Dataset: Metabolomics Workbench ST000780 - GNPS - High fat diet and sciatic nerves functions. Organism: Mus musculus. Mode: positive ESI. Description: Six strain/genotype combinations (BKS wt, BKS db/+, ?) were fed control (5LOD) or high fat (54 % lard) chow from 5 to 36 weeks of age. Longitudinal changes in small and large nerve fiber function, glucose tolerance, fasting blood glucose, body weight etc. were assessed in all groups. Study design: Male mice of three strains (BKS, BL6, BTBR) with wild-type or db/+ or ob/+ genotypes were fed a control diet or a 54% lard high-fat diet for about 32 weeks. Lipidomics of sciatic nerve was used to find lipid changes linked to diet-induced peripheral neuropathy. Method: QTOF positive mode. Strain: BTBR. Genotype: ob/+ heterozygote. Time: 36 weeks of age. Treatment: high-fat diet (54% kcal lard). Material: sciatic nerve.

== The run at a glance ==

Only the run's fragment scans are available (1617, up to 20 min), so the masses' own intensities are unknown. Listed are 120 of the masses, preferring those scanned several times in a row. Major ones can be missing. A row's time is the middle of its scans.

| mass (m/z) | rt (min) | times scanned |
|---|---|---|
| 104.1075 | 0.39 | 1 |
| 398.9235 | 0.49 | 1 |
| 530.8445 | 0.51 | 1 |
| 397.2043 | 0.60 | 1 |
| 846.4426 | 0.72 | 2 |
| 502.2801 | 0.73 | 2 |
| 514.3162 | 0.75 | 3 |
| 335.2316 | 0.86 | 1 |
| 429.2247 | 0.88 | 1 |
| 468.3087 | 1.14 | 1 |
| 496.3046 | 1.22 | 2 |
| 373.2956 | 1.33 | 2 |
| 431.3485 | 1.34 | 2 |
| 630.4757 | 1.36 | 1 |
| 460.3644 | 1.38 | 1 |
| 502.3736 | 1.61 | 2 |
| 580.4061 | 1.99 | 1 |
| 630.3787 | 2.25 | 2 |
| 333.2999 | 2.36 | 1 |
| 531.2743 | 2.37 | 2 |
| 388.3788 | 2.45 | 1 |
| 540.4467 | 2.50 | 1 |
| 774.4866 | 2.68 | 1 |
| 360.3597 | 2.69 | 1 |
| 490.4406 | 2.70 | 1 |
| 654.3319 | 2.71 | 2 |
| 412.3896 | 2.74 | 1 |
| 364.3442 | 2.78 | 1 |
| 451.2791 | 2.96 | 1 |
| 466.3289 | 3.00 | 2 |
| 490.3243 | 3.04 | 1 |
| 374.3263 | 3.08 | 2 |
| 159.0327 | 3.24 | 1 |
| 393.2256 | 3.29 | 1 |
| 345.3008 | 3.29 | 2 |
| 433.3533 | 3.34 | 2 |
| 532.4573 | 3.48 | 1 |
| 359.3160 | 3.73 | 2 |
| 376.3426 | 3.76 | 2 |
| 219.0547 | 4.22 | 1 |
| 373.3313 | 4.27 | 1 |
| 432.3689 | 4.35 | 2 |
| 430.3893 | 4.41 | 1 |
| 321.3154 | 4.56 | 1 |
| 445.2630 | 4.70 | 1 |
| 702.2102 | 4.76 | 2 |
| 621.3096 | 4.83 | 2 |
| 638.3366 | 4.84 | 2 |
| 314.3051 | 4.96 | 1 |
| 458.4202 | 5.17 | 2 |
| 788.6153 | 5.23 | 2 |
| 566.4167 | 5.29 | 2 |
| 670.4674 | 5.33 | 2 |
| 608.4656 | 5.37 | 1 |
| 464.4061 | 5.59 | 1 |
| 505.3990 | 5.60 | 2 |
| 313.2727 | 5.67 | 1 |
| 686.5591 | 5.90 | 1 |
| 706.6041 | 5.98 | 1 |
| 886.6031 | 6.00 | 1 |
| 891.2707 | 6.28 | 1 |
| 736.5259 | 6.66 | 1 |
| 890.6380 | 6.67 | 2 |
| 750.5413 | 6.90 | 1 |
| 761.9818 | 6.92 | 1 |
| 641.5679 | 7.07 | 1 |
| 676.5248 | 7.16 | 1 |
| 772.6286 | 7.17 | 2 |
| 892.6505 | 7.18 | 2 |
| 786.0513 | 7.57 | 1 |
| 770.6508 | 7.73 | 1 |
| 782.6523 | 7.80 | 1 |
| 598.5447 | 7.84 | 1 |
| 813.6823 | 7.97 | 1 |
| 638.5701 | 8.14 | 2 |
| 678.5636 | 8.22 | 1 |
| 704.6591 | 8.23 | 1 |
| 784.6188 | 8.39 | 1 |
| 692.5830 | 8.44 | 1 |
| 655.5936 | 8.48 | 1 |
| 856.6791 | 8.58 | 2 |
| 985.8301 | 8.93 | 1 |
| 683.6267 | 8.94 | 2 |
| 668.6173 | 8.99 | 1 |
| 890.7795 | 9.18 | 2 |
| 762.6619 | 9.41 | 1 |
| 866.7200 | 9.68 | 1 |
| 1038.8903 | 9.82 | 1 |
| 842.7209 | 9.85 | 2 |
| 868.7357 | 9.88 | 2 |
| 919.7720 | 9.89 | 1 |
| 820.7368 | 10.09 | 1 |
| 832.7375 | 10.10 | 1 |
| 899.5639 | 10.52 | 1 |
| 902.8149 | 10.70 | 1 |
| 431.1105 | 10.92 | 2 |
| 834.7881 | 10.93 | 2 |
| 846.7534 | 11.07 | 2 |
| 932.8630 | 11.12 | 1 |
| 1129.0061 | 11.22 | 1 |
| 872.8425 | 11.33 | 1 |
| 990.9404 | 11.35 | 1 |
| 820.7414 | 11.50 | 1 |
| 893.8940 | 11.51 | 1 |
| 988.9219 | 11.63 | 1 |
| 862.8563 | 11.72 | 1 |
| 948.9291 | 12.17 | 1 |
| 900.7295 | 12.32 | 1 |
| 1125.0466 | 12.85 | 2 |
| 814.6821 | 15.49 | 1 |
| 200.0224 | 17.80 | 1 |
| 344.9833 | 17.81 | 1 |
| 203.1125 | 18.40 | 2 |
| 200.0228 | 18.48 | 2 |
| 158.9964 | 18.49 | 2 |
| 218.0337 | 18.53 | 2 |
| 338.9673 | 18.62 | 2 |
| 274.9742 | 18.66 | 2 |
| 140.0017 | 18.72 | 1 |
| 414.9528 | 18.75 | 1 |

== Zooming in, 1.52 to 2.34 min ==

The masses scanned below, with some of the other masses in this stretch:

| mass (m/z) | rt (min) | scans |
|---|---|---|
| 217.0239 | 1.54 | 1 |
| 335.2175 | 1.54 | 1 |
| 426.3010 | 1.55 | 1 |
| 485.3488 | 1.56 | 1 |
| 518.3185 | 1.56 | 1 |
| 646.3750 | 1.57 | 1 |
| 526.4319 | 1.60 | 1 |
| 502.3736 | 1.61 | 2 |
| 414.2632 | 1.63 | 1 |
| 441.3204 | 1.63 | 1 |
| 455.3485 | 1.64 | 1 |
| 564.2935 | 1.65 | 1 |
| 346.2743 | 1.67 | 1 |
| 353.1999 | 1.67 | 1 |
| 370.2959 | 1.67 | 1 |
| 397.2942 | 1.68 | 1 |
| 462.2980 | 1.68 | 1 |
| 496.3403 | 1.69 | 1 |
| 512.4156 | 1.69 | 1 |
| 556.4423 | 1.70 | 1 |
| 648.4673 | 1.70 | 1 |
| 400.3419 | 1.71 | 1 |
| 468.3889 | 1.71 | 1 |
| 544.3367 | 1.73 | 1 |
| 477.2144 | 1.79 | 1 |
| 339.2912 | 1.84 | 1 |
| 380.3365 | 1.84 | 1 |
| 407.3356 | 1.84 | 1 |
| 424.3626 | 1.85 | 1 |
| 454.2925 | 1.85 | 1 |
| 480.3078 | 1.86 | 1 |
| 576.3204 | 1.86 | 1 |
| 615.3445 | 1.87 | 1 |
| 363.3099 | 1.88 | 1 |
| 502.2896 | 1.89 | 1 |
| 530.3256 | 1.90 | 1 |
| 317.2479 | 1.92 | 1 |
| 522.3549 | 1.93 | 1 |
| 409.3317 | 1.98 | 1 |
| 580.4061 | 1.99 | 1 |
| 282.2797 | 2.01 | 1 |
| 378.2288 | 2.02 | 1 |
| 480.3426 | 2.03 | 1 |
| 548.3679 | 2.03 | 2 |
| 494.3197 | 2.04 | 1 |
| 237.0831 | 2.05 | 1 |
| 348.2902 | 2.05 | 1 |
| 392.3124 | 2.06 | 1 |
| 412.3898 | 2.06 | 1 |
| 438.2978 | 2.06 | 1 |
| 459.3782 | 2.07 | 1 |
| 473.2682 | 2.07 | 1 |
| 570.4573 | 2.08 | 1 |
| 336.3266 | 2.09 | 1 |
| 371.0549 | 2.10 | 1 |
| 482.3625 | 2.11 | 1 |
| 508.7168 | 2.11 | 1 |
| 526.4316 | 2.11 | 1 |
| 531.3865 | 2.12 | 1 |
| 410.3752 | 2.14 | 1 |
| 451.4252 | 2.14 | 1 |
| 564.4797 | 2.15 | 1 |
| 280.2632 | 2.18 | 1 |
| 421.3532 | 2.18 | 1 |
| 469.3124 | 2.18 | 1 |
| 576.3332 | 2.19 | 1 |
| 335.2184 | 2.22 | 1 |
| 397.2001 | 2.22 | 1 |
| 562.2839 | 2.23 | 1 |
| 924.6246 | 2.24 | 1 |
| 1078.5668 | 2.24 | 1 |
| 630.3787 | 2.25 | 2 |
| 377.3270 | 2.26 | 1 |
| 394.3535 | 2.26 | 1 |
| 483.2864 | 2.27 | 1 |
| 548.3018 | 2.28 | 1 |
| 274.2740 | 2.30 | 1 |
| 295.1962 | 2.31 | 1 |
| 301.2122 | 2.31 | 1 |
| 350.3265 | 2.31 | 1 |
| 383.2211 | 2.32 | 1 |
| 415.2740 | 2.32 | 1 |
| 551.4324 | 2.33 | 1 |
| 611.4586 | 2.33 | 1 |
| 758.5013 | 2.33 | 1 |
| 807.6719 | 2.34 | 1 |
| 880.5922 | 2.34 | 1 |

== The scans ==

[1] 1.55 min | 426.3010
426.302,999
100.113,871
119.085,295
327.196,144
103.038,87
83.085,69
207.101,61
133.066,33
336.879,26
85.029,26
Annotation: Best ion formula, uncertain: C27H40NO3+. Estimated probability 0.85.
Assigned peaks: m/z 83.085 C6H11+; m/z 100.113 C6H14N+; m/z 103.038 C4H7O3+; m/z 119.085 C9H11+; m/z 207.101 C12H15O3+; m/z 327.196 C21H27O3+; m/z 426.302 precursor

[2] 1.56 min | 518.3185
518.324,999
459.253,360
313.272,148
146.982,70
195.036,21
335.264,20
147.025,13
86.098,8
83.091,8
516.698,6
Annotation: Composition C24H50NNaO7P+; not identified further.

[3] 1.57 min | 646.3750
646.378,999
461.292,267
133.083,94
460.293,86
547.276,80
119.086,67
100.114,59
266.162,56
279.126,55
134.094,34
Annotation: Best ion formula, uncertain: C32H56NO12+. The call may need more than this one scan.

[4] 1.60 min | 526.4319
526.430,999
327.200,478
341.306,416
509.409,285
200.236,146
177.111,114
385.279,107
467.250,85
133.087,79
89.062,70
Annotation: Best ion formula, uncertain: C27H60NO8+. The call may need more than this one scan.

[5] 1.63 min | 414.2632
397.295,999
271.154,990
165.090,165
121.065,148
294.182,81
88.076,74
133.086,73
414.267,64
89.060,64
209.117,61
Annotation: By mass alone: 89.060 C4H9O2+, 88.076 C4H10NO+.

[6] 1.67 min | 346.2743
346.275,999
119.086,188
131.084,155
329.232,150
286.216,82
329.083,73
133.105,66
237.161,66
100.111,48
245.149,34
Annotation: Best ion formula, uncertain: C22H36NO2+.

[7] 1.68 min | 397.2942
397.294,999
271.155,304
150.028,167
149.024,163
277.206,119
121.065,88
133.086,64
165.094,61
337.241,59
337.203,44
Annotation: Composition C23H41O5+; not identified further. This scan alone may not settle the call.

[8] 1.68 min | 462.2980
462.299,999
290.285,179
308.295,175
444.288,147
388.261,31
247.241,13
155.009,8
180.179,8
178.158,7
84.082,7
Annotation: A weak lead: LPE O-18:3, C23H44NO6P, [M+H]+. This ion alone may not settle the call. Estimated probability 0.56.
Assigned peaks: m/z 247.241 C18H31+; m/z 290.285 C20H36N+; m/z 308.295 C20H38NO+; m/z 388.261 C20H39NO4P+; m/z 444.288 C23H43NO5P+; m/z 462.299 precursor

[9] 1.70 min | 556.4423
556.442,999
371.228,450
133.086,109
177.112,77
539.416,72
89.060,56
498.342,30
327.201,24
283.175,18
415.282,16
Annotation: [M+NH4]+ of C28H58O9; probably Octaethylene glycol monododecyl ether, CCCCCCCCCCCCOCCOCCOCCOCCOCCOCCOCCOCCO or a near isomer. Estimated probability 0.71.
Assigned peaks: m/z 89.060 C4H9O2+; m/z 133.086 C6H13O3+; m/z 177.112 C8H17O4+; m/z 327.201 C14H31O8+; m/z 371.228 C16H35O9+; m/z 539.416 C28H59O9+; m/z 556.442 precursor

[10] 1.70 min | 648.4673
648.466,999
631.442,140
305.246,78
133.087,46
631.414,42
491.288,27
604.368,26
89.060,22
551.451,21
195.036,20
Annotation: C34H66NO10+; most likely C34H62O10 as [M+NH4]+. No structure assigned. Estimated probability 0.89.
Chance of each structure for C34H62O10 [M+NH4]+: 20% CCCCCCCCCCc1ccc(OCCOCCOCCOCCOCCOCCOCCOCCOCCO)cc1 (in silico); 3% CCC(C)(C)c1ccc(OCCOCCOCCOCCOCCOCCOCCOCCOCCO)c(C(C)(C)CC)c1; 77% something else
Assigned peaks: m/z 305.246 C20H33O2+; m/z 491.288 C24H43O10+; m/z 551.451 C30H63O8+; m/z 631.442 C34H63O10+; m/z 648.466 precursor

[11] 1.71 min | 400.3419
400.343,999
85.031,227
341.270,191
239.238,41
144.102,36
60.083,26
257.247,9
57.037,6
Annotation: Composition C23H46NO4+; not identified further. Estimated probability 1.00. Class: Fatty Acyls.
Assigned peaks: m/z 144.102 C7H14NO2+; m/z 239.238 C16H31O+; m/z 341.270 C20H37O4+; m/z 400.343 precursor

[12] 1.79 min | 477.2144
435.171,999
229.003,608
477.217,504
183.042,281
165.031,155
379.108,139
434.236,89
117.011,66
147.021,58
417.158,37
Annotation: Best ion formula, uncertain: C22H39O7P2+. Estimated probability 0.74. Class: Benzene and substituted derivatives.
Assigned peaks: m/z 147.021 C5H8O3P+; m/z 165.031 C5H10O4P+; m/z 229.003 C5H11O6P2+; m/z 379.108 C15H25O7P2+; m/z 435.171 C19H33O7P2+; m/z 477.217 precursor

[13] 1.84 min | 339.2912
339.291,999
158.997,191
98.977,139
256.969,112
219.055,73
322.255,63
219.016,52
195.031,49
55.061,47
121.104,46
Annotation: No confident match or formula.

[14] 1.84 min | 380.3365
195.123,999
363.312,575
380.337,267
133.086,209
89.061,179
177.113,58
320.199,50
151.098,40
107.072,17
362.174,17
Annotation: [M+NH4]+ of C20H42O5; probably 3,6,9,12-Tetraoxatetracosan-1-ol, CCCCCCCCCCCCOCCOCCOCCOCCO or a near isomer. Estimated probability 0.79. Class: Organooxygen compounds.
Assigned peaks: m/z 151.098 C6H15O4+; m/z 195.123 C8H19O5+; m/z 363.312 C20H43O5+; m/z 380.337 precursor

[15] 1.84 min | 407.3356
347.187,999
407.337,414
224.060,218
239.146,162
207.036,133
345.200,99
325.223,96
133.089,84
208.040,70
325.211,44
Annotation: Composition C22H47O6+; not identified further. This scan alone may not settle the call. Some main peaks are unassigned, so the spectrum may be mixed.

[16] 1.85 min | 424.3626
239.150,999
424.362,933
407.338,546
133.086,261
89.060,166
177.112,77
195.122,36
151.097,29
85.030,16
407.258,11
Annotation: [M+NH4]+ of C22H46O6; probably Laureth-5, CCCCCCCCCCCCOCCOCCOCCOCCOCCO or a near isomer. Estimated probability 0.78. Class: Organooxygen compounds.
Assigned peaks: m/z 239.150 C10H23O6+; m/z 407.338 C22H47O6+; m/z 424.362 precursor

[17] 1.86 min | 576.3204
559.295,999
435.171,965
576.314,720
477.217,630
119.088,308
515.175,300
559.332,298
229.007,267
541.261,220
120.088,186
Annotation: Neutral losses: NH3 to 559.295.

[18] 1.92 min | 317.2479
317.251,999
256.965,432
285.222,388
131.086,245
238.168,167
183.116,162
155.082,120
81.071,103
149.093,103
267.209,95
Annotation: Neutral losses: CH4O to 285.222. By mass alone: 131.086 C10H11+, 81.071 C6H9+.

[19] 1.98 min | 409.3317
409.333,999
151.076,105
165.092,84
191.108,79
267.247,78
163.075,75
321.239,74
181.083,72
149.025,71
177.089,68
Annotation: Unknown.

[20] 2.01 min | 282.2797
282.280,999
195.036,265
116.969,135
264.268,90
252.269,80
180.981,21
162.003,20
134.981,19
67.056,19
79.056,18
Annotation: By mass alone: 67.056 C5H7+.

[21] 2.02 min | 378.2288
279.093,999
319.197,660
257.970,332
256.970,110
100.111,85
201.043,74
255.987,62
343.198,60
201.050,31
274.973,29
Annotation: Best ion formula, uncertain: C21H32NO5+. May be an in-source fragment. Some main peaks are unassigned, so the spectrum may be mixed.

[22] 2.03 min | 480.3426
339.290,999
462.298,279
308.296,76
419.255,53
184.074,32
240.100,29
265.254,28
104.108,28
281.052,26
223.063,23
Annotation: Best ion formula, uncertain: C24H51NO6P+. Estimated probability 0.57.
Assigned peaks: m/z 308.296 C20H38NO+; m/z 339.290 C21H39O3+

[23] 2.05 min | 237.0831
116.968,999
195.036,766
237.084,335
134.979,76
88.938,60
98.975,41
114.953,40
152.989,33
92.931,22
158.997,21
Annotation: Reads as inorganic or metal-containing ion. Estimated probability 0.93.

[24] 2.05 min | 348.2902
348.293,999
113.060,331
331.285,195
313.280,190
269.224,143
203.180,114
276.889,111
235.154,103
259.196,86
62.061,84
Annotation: Best ion formula, uncertain: C22H38NO2+.

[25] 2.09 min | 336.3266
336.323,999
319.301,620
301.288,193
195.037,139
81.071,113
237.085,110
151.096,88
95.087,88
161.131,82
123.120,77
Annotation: Neutral losses: NH3 to 319.301. Formula candidates: C22H42NO+ 0.80. The first would be C22H41NO as [M+H]+. Under C22H42NO+: peaks explained: 319.301 C22H39O+, 301.288 C22H37+, 81.071 C6H9+.

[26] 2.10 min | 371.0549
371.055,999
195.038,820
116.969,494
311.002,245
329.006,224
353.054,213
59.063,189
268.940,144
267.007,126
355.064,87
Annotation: Reads as metal adduct ion. This scan alone may not settle the call. Estimated probability 0.73.

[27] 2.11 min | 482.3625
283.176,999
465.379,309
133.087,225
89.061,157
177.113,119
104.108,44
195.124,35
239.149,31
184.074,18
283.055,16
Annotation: Best ion formula, uncertain: C24H53NO6P+.

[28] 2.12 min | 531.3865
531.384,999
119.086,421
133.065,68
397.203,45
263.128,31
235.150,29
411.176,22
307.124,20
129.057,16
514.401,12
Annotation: C27H56NaO8+; most likely C27H56O8 as [M+Na]+. No structure assigned. This ion alone may not settle the call. Estimated probability 0.86.
Assigned peaks: m/z 119.086 C9H11+; m/z 133.065 C9H9O+; m/z 531.384 precursor

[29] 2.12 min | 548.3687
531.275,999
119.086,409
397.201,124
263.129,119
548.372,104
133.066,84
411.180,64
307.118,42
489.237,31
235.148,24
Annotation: Composition C28H55NO7P+; not identified further. Some main peaks are unassigned, so the spectrum may be mixed.

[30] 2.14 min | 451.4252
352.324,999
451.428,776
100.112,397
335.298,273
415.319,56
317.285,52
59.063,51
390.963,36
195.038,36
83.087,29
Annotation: Formula candidates: C28H55N2O2+ 0.96. The first would be C28H54N2O2 as [M+H]+. Under C28H55N2O2+: assigned ions: 352.324 C22H42NO2+, 100.112 C6H14N+.

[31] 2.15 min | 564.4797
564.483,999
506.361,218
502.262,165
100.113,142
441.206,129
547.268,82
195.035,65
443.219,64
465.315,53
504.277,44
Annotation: By mass alone: 100.113 C6H14N+.

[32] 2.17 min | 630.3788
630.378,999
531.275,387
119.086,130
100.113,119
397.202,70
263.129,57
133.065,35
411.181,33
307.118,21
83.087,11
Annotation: By mass alone: 119.086 C9H11+, 100.113 C6H14N+. Formula candidates: C39H52NO6+ 0.14.

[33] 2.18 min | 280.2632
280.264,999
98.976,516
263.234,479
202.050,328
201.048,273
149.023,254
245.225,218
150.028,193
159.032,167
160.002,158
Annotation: Best ion formula, uncertain: C18H34NO+.

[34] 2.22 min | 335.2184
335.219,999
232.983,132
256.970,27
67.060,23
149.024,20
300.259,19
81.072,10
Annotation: Best ion formula, uncertain: C18H32NaO4+. This ion alone may not settle the call.

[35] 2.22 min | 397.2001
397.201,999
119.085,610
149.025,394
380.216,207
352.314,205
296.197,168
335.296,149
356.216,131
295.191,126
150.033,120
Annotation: Best ion formula, uncertain: C24H29O5+.

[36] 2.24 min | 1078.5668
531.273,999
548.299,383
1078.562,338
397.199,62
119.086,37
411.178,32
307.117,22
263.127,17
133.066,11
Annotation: Best ion formula, uncertain: C66H80NO12+. This ion alone may not settle the call. Some main peaks are unassigned, so the spectrum may be mixed.

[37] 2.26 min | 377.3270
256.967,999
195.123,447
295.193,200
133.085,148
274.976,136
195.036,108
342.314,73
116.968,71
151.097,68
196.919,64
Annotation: Best ion formula, uncertain: C21H45O5+.

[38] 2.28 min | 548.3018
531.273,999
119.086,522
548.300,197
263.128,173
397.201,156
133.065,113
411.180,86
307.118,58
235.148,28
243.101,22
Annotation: C33H42NO6+; most likely C33H38O6 as [M+NH4]+. No structure assigned. Estimated probability 0.90.
Assigned peaks: m/z 119.086 C9H11+; m/z 133.065 C9H9O+; m/z 263.128 C15H19O4+; m/z 307.118 C16H19O6+; m/z 397.201 C24H29O5+; m/z 411.180 C24H27O6+; m/z 531.273 C33H39O6+; m/z 548.300 precursor

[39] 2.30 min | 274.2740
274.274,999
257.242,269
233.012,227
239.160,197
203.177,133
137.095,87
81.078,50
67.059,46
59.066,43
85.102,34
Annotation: Best ion formula, uncertain: C16H36NO2+.

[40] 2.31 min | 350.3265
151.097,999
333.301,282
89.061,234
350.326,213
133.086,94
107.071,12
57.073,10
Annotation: Tentatively 2-[2-(2-tridecoxyethoxy)ethoxy]ethanol, CCCCCCCCCCCCCOCCOCCOCCO or a related isomer (C19H40O4, [M+NH4]+). Estimated probability 0.51. Class: Organooxygen compounds.
Assigned peaks: m/z 151.097 C6H15O4+; m/z 333.301 C19H41O4+; m/z 350.326 precursor

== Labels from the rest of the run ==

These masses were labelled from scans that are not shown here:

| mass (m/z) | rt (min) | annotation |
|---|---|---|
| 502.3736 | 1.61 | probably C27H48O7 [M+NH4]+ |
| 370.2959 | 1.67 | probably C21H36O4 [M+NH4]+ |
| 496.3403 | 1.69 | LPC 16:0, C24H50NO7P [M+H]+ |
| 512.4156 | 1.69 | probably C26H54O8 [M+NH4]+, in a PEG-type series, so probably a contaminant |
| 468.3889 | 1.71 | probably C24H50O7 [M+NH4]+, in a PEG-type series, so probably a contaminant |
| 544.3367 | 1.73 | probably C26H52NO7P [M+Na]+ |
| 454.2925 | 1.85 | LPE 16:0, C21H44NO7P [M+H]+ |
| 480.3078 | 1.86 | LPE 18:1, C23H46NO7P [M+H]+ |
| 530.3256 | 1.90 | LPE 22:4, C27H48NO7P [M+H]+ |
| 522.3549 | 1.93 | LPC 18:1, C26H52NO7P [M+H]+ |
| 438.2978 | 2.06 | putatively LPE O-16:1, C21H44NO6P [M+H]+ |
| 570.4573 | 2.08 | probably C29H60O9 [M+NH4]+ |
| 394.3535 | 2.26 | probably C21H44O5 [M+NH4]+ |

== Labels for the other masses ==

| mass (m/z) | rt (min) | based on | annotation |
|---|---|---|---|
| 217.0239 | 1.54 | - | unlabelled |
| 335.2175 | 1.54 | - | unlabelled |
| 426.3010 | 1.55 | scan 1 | tentatively C27H40NO3+ |
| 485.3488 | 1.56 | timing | probably [M+H]+ of the molecule that gives 502.3736 (C27H48O7) |
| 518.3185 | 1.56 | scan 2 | probably C24H50NNaO7P+ |
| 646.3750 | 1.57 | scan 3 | tentatively C32H56NO12+ |
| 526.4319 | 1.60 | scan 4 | tentatively C27H60NO8+ |
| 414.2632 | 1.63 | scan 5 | unlabelled |
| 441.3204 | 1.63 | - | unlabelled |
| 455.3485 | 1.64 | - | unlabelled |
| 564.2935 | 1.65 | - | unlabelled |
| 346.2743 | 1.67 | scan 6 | tentatively C22H36NO2+ |
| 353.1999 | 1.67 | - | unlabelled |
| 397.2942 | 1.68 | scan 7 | probably C23H41O5+ |
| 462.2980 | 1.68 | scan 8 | tentatively LPE O-18:3, C23H44NO6P [M+H]+ |
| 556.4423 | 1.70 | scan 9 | likely Octaethylene glycol monododecyl ether or an isomer, C28H58O9 [M+NH4]+, usually a lab contaminant |
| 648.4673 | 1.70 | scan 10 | probably C34H62O10 [M+NH4]+ |
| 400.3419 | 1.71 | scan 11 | C23H46NO4+ |
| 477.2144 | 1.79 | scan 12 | tentatively C22H39O7P2+ |
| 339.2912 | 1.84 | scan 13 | unlabelled |
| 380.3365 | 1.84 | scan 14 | likely 3,6,9,12-Tetraoxatetracosan-1-ol or an isomer, C20H42O5 [M+NH4]+, usually a lab contaminant |
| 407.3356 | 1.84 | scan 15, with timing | probably [M+H]+ of the molecule that gives 424.3626 (likely Laureth-5 or an isomer), usually a lab contaminant |
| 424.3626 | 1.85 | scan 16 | likely Laureth-5 or an isomer, C22H46O6 [M+NH4]+, usually a lab contaminant |
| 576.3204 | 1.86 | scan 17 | unlabelled |
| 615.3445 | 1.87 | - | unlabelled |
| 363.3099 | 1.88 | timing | probably [M+H]+ of the molecule that gives 380.3365 (likely 3,6,9,12-Tetraoxatetracosan-1-ol or an isomer), usually a lab contaminant |
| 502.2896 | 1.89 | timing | probably [M+Na]+ of the molecule that gives 480.3078 (LPE 18:1) |
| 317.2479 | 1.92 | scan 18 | unlabelled |
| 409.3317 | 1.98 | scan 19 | unlabelled |
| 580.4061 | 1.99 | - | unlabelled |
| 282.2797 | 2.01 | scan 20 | unlabelled |
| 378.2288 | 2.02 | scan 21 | tentatively C21H32NO5+ (the spectrum may be mixed) |
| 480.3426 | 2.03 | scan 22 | tentatively C24H51NO6P+ |
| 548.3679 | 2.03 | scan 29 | probably C28H55NO7P+ (the spectrum may be mixed) |
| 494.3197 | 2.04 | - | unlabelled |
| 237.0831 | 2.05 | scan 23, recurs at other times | probably an inorganic or metal-containing ion (perhaps background, or a peak's tail) |
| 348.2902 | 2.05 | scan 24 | tentatively C22H38NO2+ |
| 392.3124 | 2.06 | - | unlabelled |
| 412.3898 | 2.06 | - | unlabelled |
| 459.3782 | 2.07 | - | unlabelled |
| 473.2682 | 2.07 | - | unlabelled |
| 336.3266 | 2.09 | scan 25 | unlabelled |
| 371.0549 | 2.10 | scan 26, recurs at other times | probably a metal adduct ion (perhaps background, or a peak's tail) |
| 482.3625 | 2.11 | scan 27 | tentatively C24H53NO6P+ |
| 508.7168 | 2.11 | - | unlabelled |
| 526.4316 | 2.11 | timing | probably [M+NH4]+ of the molecule that gives 531.3865 (C27H56O8) |
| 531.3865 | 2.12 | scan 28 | probably C27H56O8 [M+Na]+ |
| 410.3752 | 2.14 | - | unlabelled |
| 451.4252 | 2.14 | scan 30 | unlabelled |
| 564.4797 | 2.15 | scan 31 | unlabelled |
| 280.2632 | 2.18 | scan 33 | tentatively C18H34NO+ |
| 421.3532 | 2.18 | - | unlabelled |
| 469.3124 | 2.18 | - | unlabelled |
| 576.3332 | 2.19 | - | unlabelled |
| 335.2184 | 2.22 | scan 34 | tentatively C18H32NaO4+ |
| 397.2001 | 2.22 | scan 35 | tentatively C24H29O5+ |
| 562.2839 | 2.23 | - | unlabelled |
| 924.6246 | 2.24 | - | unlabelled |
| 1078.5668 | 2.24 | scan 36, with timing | probably [2M+NH4]+ of the molecule that gives 548.3018 (C33H38O6) |
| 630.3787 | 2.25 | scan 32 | unlabelled |
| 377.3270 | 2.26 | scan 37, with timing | probably [M+H]+ of the molecule that gives 394.3535 (C21H44O5) |
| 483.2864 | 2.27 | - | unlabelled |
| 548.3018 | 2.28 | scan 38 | probably C33H38O6 [M+NH4]+ |
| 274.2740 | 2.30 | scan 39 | tentatively C16H36NO2+ |
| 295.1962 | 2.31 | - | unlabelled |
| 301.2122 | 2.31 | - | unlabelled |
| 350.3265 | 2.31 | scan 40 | tentatively 2-[2-(2-tridecoxyethoxy)ethoxy]ethanol or an isomer, C19H40O4 [M+NH4]+, usually a lab contaminant |
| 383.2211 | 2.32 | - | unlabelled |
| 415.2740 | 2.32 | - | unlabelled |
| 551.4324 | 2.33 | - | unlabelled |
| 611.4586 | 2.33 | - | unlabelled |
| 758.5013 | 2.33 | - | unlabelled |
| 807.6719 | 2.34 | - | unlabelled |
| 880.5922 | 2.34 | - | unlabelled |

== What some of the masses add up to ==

- At 1.61 min, 2 masses probably come from one molecule, C27H48O7: 502.3736 [M+NH4]+ and 485.3488 [M+H]+.
- At 1.84 min, 2 masses probably come from one molecule, likely 3,6,9,12-Tetraoxatetracosan-1-ol or an isomer (C20H42O5), usually a lab contaminant: 380.3365 [M+NH4]+ and 363.3099 [M+H]+.
- At 1.85 min, 2 masses probably come from one molecule, likely Laureth-5 or an isomer (C22H46O6), usually a lab contaminant: 424.3626 [M+NH4]+ and 407.3356 [M+H]+.
- At 1.86 min, 2 masses probably come from one molecule, LPE 18:1 (C23H46NO7P): 480.3078 [M+H]+ and 502.2896 [M+Na]+.
- At 2.12 min, 2 masses probably come from one molecule, C27H56O8: 531.3865 [M+Na]+ and 526.4316 [M+NH4]+.
- At 2.26 min, 2 masses probably come from one molecule, C21H44O5: 394.3535 [M+NH4]+ and 377.3270 [M+H]+.
- At 2.28 min, 2 masses probably come from one molecule, C33H38O6: 548.3018 [M+NH4]+ and 1078.5668 [2M+NH4]+.